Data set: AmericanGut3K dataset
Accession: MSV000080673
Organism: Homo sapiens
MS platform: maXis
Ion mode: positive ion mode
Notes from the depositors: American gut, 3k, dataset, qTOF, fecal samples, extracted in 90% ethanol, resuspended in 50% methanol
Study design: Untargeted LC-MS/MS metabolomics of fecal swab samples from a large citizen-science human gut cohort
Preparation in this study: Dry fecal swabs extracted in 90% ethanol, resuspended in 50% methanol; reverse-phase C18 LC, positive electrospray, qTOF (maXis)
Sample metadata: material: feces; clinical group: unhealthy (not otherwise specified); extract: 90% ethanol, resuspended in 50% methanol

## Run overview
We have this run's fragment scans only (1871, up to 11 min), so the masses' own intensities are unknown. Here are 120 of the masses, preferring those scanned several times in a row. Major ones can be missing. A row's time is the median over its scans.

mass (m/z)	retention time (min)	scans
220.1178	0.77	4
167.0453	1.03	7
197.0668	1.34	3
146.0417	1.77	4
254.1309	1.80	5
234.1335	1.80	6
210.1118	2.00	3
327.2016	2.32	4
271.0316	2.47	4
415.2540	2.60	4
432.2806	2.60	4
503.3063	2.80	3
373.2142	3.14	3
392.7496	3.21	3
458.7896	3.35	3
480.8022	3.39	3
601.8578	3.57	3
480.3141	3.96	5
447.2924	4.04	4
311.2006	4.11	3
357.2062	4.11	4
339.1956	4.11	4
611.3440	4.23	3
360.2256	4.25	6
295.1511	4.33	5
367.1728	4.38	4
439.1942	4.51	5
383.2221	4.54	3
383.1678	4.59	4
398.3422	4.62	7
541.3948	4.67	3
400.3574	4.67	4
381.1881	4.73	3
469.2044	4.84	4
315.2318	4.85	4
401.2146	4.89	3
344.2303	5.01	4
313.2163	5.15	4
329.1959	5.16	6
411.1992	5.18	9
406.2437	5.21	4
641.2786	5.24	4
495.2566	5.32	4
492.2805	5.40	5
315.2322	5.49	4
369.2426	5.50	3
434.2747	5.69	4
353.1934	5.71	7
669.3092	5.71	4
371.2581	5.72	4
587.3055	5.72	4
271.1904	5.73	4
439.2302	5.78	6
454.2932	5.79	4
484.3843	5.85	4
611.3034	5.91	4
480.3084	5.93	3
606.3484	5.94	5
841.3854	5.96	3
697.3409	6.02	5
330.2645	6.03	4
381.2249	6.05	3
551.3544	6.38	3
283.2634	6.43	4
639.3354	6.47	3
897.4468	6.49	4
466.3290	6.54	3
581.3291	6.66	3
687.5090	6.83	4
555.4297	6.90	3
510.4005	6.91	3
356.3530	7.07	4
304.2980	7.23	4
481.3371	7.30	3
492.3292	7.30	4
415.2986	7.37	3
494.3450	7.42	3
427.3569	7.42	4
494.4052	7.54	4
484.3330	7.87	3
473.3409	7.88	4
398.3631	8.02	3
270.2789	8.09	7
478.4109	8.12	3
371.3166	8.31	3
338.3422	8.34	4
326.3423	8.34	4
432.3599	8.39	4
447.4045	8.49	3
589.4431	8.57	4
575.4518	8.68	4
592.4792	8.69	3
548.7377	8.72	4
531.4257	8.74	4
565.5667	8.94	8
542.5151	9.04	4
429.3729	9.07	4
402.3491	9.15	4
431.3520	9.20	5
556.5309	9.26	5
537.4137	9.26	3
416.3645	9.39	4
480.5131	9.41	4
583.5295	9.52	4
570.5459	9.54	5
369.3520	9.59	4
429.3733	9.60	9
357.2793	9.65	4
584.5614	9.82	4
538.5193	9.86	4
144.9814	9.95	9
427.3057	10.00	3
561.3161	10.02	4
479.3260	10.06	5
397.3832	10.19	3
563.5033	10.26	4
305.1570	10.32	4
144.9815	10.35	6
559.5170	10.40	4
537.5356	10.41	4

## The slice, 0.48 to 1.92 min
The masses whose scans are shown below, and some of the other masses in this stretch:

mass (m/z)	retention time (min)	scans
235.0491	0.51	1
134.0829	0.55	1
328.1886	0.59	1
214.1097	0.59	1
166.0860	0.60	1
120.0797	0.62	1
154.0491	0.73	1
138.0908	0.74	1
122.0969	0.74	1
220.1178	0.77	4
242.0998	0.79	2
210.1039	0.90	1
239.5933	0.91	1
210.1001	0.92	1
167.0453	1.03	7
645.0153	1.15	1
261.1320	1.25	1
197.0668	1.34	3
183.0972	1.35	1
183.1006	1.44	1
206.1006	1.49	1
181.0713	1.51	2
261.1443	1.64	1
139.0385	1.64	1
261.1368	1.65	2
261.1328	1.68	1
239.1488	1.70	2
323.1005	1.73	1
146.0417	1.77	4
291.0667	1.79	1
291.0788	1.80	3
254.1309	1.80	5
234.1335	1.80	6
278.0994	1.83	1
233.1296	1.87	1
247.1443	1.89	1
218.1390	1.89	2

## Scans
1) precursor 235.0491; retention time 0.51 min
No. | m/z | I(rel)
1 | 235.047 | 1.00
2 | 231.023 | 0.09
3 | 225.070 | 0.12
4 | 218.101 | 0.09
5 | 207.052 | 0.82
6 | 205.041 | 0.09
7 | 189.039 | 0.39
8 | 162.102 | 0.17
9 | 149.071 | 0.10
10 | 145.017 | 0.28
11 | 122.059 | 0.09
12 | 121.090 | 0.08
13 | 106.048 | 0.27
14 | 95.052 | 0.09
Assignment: Likely metal adduct ion. A better scan would help confirm this. Confidence 0.88.

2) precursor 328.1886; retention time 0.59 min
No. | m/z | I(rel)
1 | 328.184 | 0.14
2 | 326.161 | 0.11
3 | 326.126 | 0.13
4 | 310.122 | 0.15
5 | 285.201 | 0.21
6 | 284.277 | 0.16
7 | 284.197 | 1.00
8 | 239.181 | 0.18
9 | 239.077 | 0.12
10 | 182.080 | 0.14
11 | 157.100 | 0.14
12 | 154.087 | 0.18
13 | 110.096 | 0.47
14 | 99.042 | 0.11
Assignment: Tentative composition C18H27NNaO3+. Confidence 0.60.

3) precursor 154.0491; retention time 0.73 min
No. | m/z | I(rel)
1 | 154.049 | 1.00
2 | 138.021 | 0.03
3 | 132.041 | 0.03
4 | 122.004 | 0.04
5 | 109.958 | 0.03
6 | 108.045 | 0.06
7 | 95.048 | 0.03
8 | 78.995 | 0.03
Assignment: Tentative composition C7H8NO3+. A better scan would help confirm this.

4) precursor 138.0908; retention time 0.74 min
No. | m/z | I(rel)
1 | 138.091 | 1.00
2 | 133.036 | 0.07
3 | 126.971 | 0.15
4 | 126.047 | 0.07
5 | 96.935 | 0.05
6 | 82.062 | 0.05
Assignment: Tentative composition C8H12NO+. A better scan would help confirm this.

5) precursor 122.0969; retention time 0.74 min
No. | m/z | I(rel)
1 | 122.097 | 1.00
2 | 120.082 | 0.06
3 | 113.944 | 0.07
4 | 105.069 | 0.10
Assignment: The ion is C8H12N+. A better scan would help confirm this.

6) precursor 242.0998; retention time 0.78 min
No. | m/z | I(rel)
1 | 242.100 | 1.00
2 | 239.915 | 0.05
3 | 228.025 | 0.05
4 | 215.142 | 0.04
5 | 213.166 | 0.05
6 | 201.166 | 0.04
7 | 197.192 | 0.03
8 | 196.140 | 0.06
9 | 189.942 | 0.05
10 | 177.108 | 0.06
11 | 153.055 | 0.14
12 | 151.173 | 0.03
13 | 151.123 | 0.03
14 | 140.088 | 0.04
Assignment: The ion is C9H17NNaO5+. A better scan would help confirm this.

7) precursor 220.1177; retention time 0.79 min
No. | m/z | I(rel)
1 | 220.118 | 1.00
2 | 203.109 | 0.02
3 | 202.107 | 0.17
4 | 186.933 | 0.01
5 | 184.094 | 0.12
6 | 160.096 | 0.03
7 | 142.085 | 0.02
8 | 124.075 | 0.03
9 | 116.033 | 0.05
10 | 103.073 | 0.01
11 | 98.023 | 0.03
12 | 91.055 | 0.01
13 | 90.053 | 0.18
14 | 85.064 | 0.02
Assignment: Fragments: 202.107 C9H16NO4+, 160.096 C7H14NO3+, 124.075 C7H10NO+. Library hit: pantothenic acid; C9H17NO5; [M+H]+; CC(C)(CO)C(O)C(=O)NCCC(=O)O. Regioisomers cannot be ruled out by MS2. Class: Organic oxygen compounds / Organooxygen compounds.

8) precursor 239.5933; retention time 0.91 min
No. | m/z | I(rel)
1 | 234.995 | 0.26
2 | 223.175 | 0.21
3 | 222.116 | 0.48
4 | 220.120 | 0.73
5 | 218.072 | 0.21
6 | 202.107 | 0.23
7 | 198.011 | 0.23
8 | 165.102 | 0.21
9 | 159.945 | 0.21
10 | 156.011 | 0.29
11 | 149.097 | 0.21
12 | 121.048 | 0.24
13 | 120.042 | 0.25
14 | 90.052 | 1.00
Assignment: Unknown.

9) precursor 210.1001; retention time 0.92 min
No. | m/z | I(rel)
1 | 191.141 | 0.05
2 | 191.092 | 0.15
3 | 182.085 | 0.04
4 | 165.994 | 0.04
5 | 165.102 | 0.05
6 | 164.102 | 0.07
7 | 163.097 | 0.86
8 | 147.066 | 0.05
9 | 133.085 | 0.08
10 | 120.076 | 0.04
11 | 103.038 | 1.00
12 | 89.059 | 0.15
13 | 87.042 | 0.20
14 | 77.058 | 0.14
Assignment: Small ions: 89.059 C4H9O2+.

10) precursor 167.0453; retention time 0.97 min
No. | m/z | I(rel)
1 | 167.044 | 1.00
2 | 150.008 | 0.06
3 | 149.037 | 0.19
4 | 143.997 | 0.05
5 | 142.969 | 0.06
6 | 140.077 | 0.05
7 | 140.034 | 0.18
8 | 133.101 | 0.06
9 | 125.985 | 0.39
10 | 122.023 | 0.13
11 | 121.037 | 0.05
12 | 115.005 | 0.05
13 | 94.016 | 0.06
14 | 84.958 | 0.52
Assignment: Tentative composition C7H7N2O3+. A better scan would help confirm this.

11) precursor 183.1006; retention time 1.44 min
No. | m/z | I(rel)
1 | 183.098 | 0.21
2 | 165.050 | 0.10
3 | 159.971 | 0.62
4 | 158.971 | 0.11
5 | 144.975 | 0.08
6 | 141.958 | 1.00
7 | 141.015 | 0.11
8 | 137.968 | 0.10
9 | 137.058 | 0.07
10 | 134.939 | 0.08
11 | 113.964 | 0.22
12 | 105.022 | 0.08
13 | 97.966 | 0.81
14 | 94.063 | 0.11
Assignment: Likely inorganic or metal-containing ion. Confidence 0.80.

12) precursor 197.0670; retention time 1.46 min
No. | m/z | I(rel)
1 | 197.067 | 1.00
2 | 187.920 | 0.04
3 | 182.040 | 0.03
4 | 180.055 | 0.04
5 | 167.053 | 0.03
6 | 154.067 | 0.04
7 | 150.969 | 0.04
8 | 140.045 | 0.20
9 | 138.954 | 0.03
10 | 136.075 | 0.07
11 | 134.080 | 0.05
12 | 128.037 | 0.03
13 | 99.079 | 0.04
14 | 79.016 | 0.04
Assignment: [M+H]+ of C7H8N4O3; a weak lead is 1,7-dimethyluric acid, Cn1c(=O)[nH]c2[nH]c(=O)n(C)c2c1=O or something close to it.

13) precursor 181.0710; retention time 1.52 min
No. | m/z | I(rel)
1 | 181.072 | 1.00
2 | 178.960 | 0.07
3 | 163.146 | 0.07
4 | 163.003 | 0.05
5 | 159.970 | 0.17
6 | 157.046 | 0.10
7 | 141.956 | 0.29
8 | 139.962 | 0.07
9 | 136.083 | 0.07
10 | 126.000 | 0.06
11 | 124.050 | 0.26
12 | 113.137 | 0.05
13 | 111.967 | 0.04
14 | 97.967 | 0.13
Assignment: The ion is C7H9N4O2+.

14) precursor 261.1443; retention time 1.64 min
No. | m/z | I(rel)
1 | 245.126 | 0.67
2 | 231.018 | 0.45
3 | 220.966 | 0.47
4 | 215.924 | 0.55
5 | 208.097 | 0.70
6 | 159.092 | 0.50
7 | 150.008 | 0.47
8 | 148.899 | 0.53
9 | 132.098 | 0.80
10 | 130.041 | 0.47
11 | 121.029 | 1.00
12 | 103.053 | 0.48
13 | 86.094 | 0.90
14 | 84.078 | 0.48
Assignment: The ion is C11H21N2O5+. A better scan would help confirm this.

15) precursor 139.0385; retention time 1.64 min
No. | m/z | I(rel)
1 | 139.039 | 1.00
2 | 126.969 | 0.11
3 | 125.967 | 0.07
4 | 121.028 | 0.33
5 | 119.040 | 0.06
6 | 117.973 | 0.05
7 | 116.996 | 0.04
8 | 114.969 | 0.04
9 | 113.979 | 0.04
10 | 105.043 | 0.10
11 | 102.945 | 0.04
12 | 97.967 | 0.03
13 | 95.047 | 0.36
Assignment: The ion is C7H7O3+. A better scan would help confirm this.

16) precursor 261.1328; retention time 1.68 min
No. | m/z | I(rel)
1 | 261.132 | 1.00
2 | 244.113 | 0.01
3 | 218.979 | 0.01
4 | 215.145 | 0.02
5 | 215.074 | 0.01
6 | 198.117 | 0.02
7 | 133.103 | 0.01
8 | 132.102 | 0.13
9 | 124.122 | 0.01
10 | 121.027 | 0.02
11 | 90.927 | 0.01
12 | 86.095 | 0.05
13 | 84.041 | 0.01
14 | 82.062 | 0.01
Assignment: Small ions: 132.102 C6H14NO2+, 86.095 C5H12N+. Possible markers: 86.095 (leucine or isoleucine immonium).

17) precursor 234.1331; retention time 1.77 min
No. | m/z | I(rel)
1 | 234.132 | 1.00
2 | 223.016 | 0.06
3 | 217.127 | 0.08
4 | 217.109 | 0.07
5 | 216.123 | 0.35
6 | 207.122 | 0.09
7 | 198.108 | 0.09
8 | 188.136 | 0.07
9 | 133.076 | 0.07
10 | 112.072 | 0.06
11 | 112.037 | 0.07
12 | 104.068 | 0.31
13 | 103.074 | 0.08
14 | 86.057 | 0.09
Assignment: Tentatively Hopantenic acid, CC(C)(CO)C(O)C(=O)NCCCC(=O)O (C10H19NO5, [M+H]+).

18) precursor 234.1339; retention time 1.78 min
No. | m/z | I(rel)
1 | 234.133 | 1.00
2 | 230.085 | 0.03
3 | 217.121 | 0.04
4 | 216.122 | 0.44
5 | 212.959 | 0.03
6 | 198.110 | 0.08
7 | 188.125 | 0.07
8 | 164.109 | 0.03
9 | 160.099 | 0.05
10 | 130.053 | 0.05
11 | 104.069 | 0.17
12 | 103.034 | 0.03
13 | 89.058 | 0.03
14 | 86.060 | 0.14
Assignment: Tentatively Hopantenic acid, CC(C)(CO)C(O)C(=O)NCCCC(=O)O (C10H19NO5, [M+H]+). A better scan would help confirm this. Confidence 0.54.
Structure candidates for C10H19NO5 [M+H]+, most likely first: Hopantenic acid, CC(C)(CO)C(O)C(=O)NCCCC(=O)O 54% | none of these 46%

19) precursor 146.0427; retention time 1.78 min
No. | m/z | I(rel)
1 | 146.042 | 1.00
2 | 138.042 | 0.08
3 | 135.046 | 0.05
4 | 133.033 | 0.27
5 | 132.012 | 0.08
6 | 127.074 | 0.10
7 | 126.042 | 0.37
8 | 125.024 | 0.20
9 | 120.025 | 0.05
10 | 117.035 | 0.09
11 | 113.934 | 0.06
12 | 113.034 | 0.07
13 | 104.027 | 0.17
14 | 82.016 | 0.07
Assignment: Not annotated.

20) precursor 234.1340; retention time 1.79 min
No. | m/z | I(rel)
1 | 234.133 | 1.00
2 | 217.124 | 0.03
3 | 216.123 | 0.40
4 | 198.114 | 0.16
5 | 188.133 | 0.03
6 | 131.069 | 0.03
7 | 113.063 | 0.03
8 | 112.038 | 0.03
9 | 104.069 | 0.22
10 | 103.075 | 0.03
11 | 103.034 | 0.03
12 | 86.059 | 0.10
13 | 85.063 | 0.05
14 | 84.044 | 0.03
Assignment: [M+H]+ of C10H19NO5; a weak lead is Hopantenic acid, CC(C)(CO)C(O)C(=O)NCCCC(=O)O or something close to it. A better scan would help confirm this. Confidence 0.64.
Structure candidates for C10H19NO5 [M+H]+, most likely first: Hopantenic acid, CC(C)(CO)C(O)C(=O)NCCCC(=O)O 32% | Methyl pantothenate, COC(=O)CCNC(=O)C(O)C(C)(C)CO 4% | none of these 64%

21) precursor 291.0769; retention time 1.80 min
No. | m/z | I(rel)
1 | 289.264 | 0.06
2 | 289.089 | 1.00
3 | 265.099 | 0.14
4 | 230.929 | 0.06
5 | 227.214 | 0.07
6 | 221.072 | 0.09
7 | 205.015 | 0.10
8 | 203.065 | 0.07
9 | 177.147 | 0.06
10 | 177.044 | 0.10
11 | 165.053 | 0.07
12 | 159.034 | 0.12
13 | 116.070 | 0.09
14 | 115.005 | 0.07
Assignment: Losses from the precursor: C5H8O4 to 159.034. Small ions: 116.070 C5H10NO2+.

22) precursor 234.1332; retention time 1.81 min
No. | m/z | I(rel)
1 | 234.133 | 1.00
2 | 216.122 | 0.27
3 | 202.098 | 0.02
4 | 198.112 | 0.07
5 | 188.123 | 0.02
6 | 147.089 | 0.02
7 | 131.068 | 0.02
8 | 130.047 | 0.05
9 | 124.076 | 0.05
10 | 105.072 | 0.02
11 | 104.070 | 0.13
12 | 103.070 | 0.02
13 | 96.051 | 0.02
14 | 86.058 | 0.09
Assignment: Peaks explained: 216.122 C10H18NO4+, 198.112 C10H16NO3+, 124.076 C7H10NO+, 104.070 C4H10NO2+. [M+H]+ of C10H19NO5; a weak lead is Hopantenic acid, CC(C)(CO)C(O)C(=O)NCCCC(=O)O or something close to it. Confidence 0.61.
Structure candidates for C10H19NO5 [M+H]+, most likely first: Hopantenic acid, CC(C)(CO)C(O)C(=O)NCCCC(=O)O 33% | CC(CNC(=O)C(O)C(C)(C)CO)C(=O)O 29% | CC(CC(=O)O)NC(=O)C(O)C(C)(C)CO 3% | none of these 35%

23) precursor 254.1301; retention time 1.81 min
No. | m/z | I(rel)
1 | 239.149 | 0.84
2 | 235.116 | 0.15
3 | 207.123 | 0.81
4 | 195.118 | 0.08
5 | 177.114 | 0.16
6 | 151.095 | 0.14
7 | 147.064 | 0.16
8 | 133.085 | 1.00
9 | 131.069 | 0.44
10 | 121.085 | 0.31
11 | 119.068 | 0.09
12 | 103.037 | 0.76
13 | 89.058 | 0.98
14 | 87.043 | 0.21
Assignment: Unassigned.

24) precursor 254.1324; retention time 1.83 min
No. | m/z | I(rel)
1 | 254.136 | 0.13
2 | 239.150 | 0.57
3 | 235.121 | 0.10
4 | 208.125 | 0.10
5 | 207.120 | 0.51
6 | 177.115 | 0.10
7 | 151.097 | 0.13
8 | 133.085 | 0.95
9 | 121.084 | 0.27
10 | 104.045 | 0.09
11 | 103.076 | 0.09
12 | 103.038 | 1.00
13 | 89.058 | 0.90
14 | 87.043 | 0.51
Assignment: Small ions: 103.038 C4H7O3+.

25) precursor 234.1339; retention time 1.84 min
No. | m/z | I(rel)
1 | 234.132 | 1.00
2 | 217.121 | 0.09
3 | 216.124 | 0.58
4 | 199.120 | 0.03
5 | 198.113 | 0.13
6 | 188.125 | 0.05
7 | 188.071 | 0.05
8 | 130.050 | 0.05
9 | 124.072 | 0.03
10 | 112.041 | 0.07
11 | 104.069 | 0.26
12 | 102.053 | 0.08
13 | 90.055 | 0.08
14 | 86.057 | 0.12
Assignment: The ion is C10H20NO5+. A better scan would help confirm this.

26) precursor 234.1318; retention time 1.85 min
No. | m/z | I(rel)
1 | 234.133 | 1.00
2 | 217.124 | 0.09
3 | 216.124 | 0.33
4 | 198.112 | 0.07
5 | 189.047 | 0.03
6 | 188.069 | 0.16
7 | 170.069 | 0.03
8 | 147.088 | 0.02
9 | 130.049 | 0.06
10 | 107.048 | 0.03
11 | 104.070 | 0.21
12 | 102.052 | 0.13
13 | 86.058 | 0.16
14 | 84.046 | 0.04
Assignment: [M+H]+ of C10H19NO5; a weak lead is Hopantenic acid, CC(C)(CO)C(O)C(=O)NCCCC(=O)O or something close to it. A better scan would help confirm this. Confidence 0.60.
Structure candidates for C10H19NO5 [M+H]+, most likely first: Hopantenic acid, CC(C)(CO)C(O)C(=O)NCCCC(=O)O 32% | CC(CNC(=O)C(O)C(C)(C)CO)C(=O)O 26% | CC(CC(=O)O)NC(=O)C(O)C(C)(C)CO 3% | none of these 39%

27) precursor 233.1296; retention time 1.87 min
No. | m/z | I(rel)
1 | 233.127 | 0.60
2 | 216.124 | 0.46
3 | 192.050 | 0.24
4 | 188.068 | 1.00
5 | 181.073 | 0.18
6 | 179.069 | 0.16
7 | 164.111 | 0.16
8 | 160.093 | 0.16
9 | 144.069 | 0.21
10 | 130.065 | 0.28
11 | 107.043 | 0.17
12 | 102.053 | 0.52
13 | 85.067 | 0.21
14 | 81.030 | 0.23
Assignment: The ion is C13H17N2O2+. A better scan would help confirm this. Some main peaks are unassigned, so the spectrum may be mixed.

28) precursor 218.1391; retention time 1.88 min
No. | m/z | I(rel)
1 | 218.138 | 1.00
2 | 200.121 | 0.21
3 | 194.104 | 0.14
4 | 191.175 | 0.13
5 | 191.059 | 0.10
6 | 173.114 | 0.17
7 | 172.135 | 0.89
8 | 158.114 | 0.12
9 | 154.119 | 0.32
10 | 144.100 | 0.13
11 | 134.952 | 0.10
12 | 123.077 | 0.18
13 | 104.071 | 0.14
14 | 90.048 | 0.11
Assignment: The ion is C10H20NO4+.

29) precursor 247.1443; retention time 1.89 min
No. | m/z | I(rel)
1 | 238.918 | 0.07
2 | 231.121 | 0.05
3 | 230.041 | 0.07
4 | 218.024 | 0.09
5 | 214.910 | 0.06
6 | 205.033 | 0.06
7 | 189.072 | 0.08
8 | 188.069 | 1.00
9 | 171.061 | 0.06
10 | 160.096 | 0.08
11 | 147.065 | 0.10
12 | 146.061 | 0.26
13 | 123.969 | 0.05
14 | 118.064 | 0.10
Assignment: The ion is C14H19N2O2+. A better scan would help confirm this. Some main peaks are unassigned, so the spectrum may be mixed.

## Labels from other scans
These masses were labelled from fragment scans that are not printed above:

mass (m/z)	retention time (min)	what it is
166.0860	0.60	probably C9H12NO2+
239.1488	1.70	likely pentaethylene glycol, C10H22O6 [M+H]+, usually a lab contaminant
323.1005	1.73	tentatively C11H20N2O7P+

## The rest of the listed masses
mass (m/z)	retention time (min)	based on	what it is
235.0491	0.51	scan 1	probably a metal adduct ion
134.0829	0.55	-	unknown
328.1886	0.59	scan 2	tentatively C18H27NNaO3+
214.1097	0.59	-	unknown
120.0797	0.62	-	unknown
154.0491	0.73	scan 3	tentatively C7H8NO3+
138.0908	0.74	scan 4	tentatively C8H12NO+
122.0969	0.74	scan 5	probably C8H12N+
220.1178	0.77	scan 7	putatively pantothenic acid, C9H17NO5 [M+H]+
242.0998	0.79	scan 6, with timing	probably [M+Na]+ of the molecule that gives 220.1178 (putatively pantothenic acid)
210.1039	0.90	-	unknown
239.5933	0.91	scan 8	unknown
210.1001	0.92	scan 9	unknown
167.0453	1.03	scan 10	tentatively C7H7N2O3+
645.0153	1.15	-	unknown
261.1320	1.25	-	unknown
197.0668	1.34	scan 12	tentatively 1,7-dimethyluric acid or an isomer, C7H8N4O3 [M+H]+
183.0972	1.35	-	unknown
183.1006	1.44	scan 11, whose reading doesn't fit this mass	unknown
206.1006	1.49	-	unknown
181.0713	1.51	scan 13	probably C7H9N4O2+
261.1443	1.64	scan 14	probably C11H21N2O5+
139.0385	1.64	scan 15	probably C7H7O3+
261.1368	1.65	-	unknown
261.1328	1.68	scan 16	unknown
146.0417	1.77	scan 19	unknown
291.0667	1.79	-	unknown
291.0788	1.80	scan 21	unknown
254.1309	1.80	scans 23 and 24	unknown
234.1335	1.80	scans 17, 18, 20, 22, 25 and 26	tentatively Hopantenic acid, C10H19NO5 [M+H]+
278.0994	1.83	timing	probably [M+2Na-H]+ of the molecule that gives 234.1335 (tentatively Hopantenic acid)
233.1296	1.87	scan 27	probably C13H17N2O2+ (the spectrum may be mixed)
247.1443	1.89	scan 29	probably C14H19N2O2+ (the spectrum may be mixed)
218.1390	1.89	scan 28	probably C10H20NO4+

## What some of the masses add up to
- At 0.77 min, 2 masses probably come from one molecule, putatively pantothenic acid (C9H17NO5): 220.1178 [M+H]+ and 242.0998 [M+Na]+.
- At 1.80 min, 2 masses probably come from one molecule, tentatively Hopantenic acid (C10H19NO5): 234.1335 [M+H]+ and 278.0994 [M+2Na-H]+.